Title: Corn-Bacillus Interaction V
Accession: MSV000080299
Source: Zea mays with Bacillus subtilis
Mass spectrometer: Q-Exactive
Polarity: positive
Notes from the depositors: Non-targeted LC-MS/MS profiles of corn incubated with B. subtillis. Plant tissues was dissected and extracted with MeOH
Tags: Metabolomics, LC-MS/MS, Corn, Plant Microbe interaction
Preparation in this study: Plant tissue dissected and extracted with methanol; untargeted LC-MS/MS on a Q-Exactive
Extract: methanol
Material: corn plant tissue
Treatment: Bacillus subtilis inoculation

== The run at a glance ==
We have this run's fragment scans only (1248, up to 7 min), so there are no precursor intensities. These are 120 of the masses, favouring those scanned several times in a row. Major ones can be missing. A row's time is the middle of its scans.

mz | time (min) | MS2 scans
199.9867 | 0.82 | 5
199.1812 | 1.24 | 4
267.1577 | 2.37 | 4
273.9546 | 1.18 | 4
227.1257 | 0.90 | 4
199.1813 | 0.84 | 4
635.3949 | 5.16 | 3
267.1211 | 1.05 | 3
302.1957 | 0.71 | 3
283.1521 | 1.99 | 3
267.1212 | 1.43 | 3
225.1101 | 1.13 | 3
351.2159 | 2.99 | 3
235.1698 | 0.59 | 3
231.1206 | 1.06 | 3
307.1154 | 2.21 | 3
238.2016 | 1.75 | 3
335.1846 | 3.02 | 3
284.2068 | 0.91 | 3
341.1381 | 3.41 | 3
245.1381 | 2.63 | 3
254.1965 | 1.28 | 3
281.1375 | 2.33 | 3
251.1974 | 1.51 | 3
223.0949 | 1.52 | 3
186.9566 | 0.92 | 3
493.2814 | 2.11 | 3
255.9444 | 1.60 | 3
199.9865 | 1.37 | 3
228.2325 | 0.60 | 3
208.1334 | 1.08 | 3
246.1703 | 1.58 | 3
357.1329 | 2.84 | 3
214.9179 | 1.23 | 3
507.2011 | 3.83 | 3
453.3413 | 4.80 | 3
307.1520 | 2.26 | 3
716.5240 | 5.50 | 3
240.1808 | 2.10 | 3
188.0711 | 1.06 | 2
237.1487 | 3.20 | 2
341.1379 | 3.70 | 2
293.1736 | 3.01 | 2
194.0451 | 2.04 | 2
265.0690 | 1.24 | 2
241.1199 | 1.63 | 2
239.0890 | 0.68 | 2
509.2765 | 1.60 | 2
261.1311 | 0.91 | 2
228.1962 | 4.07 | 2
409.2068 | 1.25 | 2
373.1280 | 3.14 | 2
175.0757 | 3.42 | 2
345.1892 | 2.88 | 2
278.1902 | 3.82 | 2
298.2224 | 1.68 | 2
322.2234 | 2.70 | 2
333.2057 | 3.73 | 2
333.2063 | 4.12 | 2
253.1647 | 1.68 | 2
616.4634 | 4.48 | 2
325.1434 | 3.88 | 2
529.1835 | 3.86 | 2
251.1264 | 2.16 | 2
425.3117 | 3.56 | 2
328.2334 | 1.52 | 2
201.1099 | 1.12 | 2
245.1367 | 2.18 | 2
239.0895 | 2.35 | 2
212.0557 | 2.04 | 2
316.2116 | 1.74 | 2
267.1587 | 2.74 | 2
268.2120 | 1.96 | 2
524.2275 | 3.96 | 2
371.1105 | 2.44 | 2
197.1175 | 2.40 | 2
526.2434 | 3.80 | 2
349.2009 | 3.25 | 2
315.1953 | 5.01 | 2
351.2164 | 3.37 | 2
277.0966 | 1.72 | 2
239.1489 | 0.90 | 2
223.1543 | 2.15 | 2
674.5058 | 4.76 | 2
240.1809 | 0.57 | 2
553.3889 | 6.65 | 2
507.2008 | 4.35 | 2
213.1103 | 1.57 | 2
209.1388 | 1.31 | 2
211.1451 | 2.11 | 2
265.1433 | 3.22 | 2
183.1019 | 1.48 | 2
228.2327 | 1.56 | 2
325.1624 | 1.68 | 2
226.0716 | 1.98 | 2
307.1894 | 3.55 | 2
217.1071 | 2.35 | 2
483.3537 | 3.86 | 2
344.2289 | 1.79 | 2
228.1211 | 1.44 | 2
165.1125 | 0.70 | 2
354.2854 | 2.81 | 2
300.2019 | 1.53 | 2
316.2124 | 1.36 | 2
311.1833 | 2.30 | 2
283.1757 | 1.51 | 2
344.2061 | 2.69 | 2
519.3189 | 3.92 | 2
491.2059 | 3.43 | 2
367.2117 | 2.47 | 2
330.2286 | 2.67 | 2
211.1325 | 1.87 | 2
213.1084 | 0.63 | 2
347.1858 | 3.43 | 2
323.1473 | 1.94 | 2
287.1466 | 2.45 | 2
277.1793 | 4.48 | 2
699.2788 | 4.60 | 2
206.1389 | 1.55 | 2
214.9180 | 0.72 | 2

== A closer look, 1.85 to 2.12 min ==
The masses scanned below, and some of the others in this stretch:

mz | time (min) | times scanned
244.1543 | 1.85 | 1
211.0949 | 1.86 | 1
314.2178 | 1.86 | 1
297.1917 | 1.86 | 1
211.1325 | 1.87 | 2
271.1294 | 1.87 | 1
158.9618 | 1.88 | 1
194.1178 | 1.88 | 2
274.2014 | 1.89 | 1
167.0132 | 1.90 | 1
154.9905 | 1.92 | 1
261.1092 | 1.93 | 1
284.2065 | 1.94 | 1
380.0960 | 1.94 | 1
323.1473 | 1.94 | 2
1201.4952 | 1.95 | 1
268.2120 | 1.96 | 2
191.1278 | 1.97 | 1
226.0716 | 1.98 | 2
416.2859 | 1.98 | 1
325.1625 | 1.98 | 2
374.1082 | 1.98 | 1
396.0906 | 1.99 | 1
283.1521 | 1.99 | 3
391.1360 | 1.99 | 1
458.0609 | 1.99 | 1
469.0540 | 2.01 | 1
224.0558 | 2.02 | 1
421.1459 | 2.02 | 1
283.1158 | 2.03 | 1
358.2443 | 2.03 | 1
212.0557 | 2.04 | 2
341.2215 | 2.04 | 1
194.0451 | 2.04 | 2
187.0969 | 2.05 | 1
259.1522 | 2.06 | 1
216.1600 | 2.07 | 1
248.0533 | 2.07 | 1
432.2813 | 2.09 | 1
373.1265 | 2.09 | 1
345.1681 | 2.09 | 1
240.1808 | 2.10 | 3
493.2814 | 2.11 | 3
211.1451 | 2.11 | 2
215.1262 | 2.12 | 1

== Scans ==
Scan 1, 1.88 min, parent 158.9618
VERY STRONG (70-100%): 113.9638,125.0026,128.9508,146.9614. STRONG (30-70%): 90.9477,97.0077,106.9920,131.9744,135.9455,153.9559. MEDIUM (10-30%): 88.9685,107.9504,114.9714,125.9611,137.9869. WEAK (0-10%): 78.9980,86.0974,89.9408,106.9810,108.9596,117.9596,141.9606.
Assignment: Reads as salt cluster ion. Estimated probability 0.80.

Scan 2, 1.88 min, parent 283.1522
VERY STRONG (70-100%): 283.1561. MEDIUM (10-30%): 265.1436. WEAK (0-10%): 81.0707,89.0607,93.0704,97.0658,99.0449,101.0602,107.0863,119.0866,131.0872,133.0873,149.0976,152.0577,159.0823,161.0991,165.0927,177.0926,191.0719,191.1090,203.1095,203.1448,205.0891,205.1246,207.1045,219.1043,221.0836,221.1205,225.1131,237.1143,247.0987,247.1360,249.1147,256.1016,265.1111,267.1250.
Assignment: Low-mass fragments fit 107.0863 C8H11+, 101.0602 C5H9O2+, 99.0449 C5H7O2+, 97.0658 C6H9O+, 93.0704 C7H9+, 89.0607 C4H9O2+, 81.0707 C6H9+. No confident formula. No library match.

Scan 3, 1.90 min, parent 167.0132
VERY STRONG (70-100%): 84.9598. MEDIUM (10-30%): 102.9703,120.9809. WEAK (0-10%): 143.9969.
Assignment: Reads as inorganic or metal-containing ion. Estimated probability 0.80.

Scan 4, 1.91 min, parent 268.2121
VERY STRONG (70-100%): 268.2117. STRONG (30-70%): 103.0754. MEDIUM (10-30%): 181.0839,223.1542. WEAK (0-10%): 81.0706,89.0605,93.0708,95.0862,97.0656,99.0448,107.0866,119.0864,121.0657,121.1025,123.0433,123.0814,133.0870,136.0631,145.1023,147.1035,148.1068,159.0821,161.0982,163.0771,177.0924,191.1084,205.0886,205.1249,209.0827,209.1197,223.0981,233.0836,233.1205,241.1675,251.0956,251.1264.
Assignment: C12H30NO5+; most likely C12H26O5 as [M+NH4]+. No structure assigned. Estimated probability 0.76. Class: Organooxygen compounds.
Ranked candidates for C12H26O5 [M+NH4]+: 1-[2-[2-[2-(2-methoxyethoxy)ethoxy]ethoxy]ethoxy]propane, CCCOCCOCCOCCOCCOC (0.15) | something else (0.85)
Assigned peaks: 81.0706: C6H9+ | 89.0605: C4H9O2+ | 93.0708: C7H9+ | 95.0862: C7H11+ | 97.0656: C6H9O+ | 99.0448: C5H7O2+ | 103.0754: C5H11O2+ | 119.0864: C9H11+ | 121.0657: C8H9O+ | 123.0814: C8H11O+ | 133.0870: C6H13O3+ | 223.1542: C10H23O5+ loss of C2H7N | 268.2117: precursor

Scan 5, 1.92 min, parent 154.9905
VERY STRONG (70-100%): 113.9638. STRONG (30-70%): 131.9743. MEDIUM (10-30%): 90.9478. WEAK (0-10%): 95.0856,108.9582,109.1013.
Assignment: Reads as iron adduct ion (FeC4H7N2O+). Estimated probability 0.92.

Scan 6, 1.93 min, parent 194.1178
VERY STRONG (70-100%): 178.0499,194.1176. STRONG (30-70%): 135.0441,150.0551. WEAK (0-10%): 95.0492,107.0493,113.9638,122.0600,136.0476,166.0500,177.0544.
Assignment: Ion formula C11H16NO2+; adduct and structure open. Estimated probability 0.98.
Assigned peaks: 95.0492: C6H7O+ loss of C5H9NO | 107.0493: C7H7O+ loss of C4H9NO | 122.0600: C7H8NO+ loss of C4H8O | 135.0441: C8H7O2+ loss of C3H9N | 150.0551: C8H8NO2+ loss of C3H8 | 194.1176: precursor

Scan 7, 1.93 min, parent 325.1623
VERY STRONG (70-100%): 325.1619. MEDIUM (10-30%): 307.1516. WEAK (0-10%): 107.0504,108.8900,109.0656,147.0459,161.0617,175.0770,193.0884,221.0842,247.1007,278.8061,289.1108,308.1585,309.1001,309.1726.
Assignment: Tentative composition C15H26NaO6+. Estimated probability 0.79.
Assigned peaks: 109.0656: C7H9O+ | 307.1516: C15H24NaO5+ loss of H2O | 325.1619: precursor

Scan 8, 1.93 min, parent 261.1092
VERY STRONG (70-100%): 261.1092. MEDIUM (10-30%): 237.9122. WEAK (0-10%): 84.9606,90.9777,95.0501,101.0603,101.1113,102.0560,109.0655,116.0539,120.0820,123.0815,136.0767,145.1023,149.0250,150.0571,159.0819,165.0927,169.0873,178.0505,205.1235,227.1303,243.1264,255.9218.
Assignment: Low-mass fragments fit 123.0815 C8H11O+, 109.0655 C7H9O+, 101.0603 C5H9O2+, 95.0501 C6H7O+. No confident formula. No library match.

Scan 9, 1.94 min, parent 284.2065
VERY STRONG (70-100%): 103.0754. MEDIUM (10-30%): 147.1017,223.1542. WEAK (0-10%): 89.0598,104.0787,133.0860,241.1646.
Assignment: Tentatively 2,5,8,11,14,17-Hexaoxaoctadecane, COCCOCCOCCOCCOCCOC (C12H26O6, [M+NH4]+). Estimated probability 0.54.
Ranked candidates for C12H26O6 [M+NH4]+: 2,5,8,11,14,17-Hexaoxaoctadecane, COCCOCCOCCOCCOCCOC (0.54) | something else (0.46)
Assigned peaks: 89.0598: C4H9O2+ | 103.0754: C5H11O2+ | 133.0860: C6H13O3+ | 147.1017: C7H15O3+ | 223.1542: C10H23O5+ loss of C2H7NO

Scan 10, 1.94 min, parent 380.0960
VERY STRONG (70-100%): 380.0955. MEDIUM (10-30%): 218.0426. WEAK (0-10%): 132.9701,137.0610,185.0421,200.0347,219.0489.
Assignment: [M+Na]+ of C15H19NO9; probably HMBOA + O-Hex, COc1ccc2c(c1)OC(OC1OC(CO)C(O)C(O)C1O)C(=O)N2 or a near isomer. Estimated probability 0.70.
Assigned peaks: 185.0421: C6H10NaO5+ loss of C9H9NO4 | 200.0347: C11H6NO3+ | 218.0426: C9H9NNaO4+ loss of C6H10O5 | 380.0955: precursor

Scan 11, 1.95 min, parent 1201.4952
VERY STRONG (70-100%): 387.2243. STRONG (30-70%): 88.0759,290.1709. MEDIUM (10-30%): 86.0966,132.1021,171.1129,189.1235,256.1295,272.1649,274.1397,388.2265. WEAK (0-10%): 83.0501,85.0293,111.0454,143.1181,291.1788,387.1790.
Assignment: Low-mass fragments fit 88.0759 C4H10NO+, 86.0966 C5H12N+. No confident formula. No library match.

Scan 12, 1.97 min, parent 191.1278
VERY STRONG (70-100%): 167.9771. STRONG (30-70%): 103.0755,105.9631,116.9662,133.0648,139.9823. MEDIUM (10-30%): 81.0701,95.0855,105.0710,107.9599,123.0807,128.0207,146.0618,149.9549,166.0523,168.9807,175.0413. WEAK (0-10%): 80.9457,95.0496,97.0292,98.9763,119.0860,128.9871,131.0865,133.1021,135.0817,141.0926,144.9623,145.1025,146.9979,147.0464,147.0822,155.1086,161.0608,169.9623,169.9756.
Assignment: Tentative composition C9H19O4+. The call may need more than this one scan. Some main peaks are unassigned, so the spectrum may be mixed.

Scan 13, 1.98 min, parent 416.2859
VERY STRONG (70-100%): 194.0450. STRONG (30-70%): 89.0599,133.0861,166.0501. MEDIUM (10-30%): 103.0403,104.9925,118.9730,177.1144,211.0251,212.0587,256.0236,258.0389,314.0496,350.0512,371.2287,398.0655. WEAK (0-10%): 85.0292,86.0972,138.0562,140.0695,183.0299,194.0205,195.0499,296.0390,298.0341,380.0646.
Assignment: Tentative composition C18H42NO9+. This scan alone may not settle the call.

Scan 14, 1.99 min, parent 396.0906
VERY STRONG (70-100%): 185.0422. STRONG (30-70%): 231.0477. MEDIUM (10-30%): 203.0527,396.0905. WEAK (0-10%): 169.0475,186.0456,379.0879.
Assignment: [M+Na]+ of C15H19NO10; probably DIMBOA + O-Hex, COc1ccc2c(c1)OC(OC1OC(CO)C(O)C(O)C1O)C(=O)N2O or a near isomer. Estimated probability 0.85.
Assigned peaks: 169.0475: C6H10NaO4+ | 185.0422: C6H10NaO5+ | 203.0527: C6H12NaO6+ loss of C9H7NO4 | 231.0477: C7H12NaO7+ loss of C8H7NO3 | 396.0905: precursor

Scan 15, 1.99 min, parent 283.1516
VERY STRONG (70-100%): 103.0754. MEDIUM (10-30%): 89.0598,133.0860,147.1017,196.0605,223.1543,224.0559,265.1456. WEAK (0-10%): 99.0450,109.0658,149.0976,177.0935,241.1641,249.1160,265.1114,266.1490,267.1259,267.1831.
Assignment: Low-mass fragments fit 99.0450 C5H7O2+, 89.0598 C4H9O2+. No confident formula. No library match.

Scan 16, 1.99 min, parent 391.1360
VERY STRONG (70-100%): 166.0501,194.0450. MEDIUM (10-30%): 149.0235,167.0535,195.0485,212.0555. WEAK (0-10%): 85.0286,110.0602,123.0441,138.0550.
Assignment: Comes out with scan 14, and the two masses fit one molecule, C15H19NO10, as [M+Na]+ there and [M+NH4]+ here. DIMBOA + O-Hex, COc1ccc2c(c1)OC(OC1OC(CO)C(O)C(O)C1O)C(=O)N2O or a close isomer (C15H19NO10, [M+NH4]+). Estimated probability 0.90.
Assigned peaks: 85.0286: C4H5O2+ | 110.0602: C6H8NO+ | 123.0441: C7H7O2+ | 138.0550: C7H8NO2+ | 149.0235: C8H5O3+ | 166.0501: C8H8NO3+ | 194.0450: C9H8NO4+ loss of C6H15NO6 | 212.0555: C9H10NO5+ loss of C6H13NO5

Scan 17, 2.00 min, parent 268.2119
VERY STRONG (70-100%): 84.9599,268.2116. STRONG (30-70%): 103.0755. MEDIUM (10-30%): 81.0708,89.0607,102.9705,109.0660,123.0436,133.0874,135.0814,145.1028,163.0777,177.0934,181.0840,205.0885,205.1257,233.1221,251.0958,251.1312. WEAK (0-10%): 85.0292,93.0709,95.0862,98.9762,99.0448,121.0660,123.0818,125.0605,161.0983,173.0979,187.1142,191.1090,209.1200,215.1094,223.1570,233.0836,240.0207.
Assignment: Tentative composition C12H30NO5+. This scan alone may not settle the call.

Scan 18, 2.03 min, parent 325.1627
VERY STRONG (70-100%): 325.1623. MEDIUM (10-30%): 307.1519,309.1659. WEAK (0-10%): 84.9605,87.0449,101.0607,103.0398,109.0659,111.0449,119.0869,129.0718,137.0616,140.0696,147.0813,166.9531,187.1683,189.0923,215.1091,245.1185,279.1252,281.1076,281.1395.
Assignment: Tentative composition C15H26NaO6+.

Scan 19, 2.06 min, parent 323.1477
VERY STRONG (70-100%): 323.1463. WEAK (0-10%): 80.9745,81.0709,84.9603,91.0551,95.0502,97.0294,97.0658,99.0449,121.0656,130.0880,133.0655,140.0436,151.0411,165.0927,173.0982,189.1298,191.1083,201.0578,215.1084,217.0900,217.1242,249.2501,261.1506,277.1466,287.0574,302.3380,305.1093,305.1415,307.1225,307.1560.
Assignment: Tentative composition C15H24NaO6+. The call may need more than this one scan.

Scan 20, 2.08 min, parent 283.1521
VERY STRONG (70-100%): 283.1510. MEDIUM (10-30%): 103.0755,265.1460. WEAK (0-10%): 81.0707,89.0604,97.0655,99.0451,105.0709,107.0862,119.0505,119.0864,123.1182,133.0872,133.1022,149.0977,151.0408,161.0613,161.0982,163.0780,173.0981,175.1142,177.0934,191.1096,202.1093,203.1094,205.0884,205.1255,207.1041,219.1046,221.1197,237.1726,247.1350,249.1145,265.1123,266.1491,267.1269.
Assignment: Low-mass fragments fit 133.1022 C10H13+, 119.0864 C9H11+, 107.0862 C8H11+, 97.0655 C6H9O+, 89.0604 C4H9O2+, 81.0707 C6H9+. No confident formula. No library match.

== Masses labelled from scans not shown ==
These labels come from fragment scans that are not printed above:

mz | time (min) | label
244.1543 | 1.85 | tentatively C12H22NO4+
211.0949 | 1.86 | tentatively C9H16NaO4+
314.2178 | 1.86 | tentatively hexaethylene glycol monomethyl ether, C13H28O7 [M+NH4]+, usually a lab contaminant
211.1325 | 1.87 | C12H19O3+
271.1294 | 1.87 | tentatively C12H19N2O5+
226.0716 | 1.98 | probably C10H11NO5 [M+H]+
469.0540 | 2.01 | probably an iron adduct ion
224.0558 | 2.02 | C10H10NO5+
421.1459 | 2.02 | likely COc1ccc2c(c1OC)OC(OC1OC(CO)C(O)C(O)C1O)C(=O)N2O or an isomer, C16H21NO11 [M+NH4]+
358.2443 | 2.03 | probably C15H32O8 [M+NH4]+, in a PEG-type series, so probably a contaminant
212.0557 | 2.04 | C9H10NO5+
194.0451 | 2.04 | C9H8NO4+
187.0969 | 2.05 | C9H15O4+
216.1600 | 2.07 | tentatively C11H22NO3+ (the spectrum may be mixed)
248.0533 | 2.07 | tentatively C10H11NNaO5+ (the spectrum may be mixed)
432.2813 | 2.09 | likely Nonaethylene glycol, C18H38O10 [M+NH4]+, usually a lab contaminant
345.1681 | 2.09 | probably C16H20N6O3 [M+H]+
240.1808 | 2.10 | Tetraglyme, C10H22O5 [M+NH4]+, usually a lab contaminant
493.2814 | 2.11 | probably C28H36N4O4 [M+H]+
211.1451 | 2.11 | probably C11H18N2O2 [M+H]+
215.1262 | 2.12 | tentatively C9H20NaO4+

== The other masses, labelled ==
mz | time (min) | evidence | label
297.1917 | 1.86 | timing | probably [M+H]+ of the molecule that gives 314.2178 (tentatively hexaethylene glycol monomethyl ether), usually a lab contaminant
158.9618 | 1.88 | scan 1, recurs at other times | probably a salt cluster ion (perhaps background, or a peak's tail)
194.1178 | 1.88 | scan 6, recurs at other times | C11H16NO2+ (perhaps background, or a peak's tail)
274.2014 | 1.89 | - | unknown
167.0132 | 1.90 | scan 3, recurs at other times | probably an inorganic or metal-containing ion (perhaps background, or a peak's tail)
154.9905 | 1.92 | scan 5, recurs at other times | probably an iron adduct ion (perhaps background, or a peak's tail)
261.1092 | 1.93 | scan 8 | unknown
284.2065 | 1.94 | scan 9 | tentatively 2,5,8,11,14,17-Hexaoxaoctadecane, C12H26O6 [M+NH4]+, usually a lab contaminant
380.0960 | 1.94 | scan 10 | likely HMBOA + O-Hex or an isomer, C15H19NO9 [M+Na]+
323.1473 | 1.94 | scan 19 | tentatively C15H24NaO6+
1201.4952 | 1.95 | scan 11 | unknown
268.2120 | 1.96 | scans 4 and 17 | probably C12H26O5 [M+NH4]+
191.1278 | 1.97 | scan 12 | tentatively C9H19O4+ (the spectrum may be mixed)
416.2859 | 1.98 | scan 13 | tentatively C18H42NO9+
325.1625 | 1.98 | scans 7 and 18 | tentatively C15H26NaO6+
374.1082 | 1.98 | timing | probably [M+H]+ of the molecule that gives 391.1360 (DIMBOA + O-Hex or an isomer)
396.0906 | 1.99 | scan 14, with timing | probably [M+Na]+ of the molecule that gives 391.1360 (DIMBOA + O-Hex or an isomer)
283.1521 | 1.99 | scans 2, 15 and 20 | unknown
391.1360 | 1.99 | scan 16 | DIMBOA + O-Hex or an isomer, C15H19NO10 [M+NH4]+
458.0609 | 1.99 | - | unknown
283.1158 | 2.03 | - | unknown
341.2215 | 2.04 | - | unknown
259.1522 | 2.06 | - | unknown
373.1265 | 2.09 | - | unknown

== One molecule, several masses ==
- At 1.86 min, 2 masses probably come from one molecule, tentatively hexaethylene glycol monomethyl ether (C13H28O7), usually a lab contaminant: 314.2178 [M+NH4]+ and 297.1917 [M+H]+.
- At 1.99 min, 3 masses probably come from one molecule, DIMBOA + O-Hex or an isomer (C15H19NO10): 391.1360 [M+NH4]+, 374.1082 [M+H]+ and 396.0906 [M+Na]+.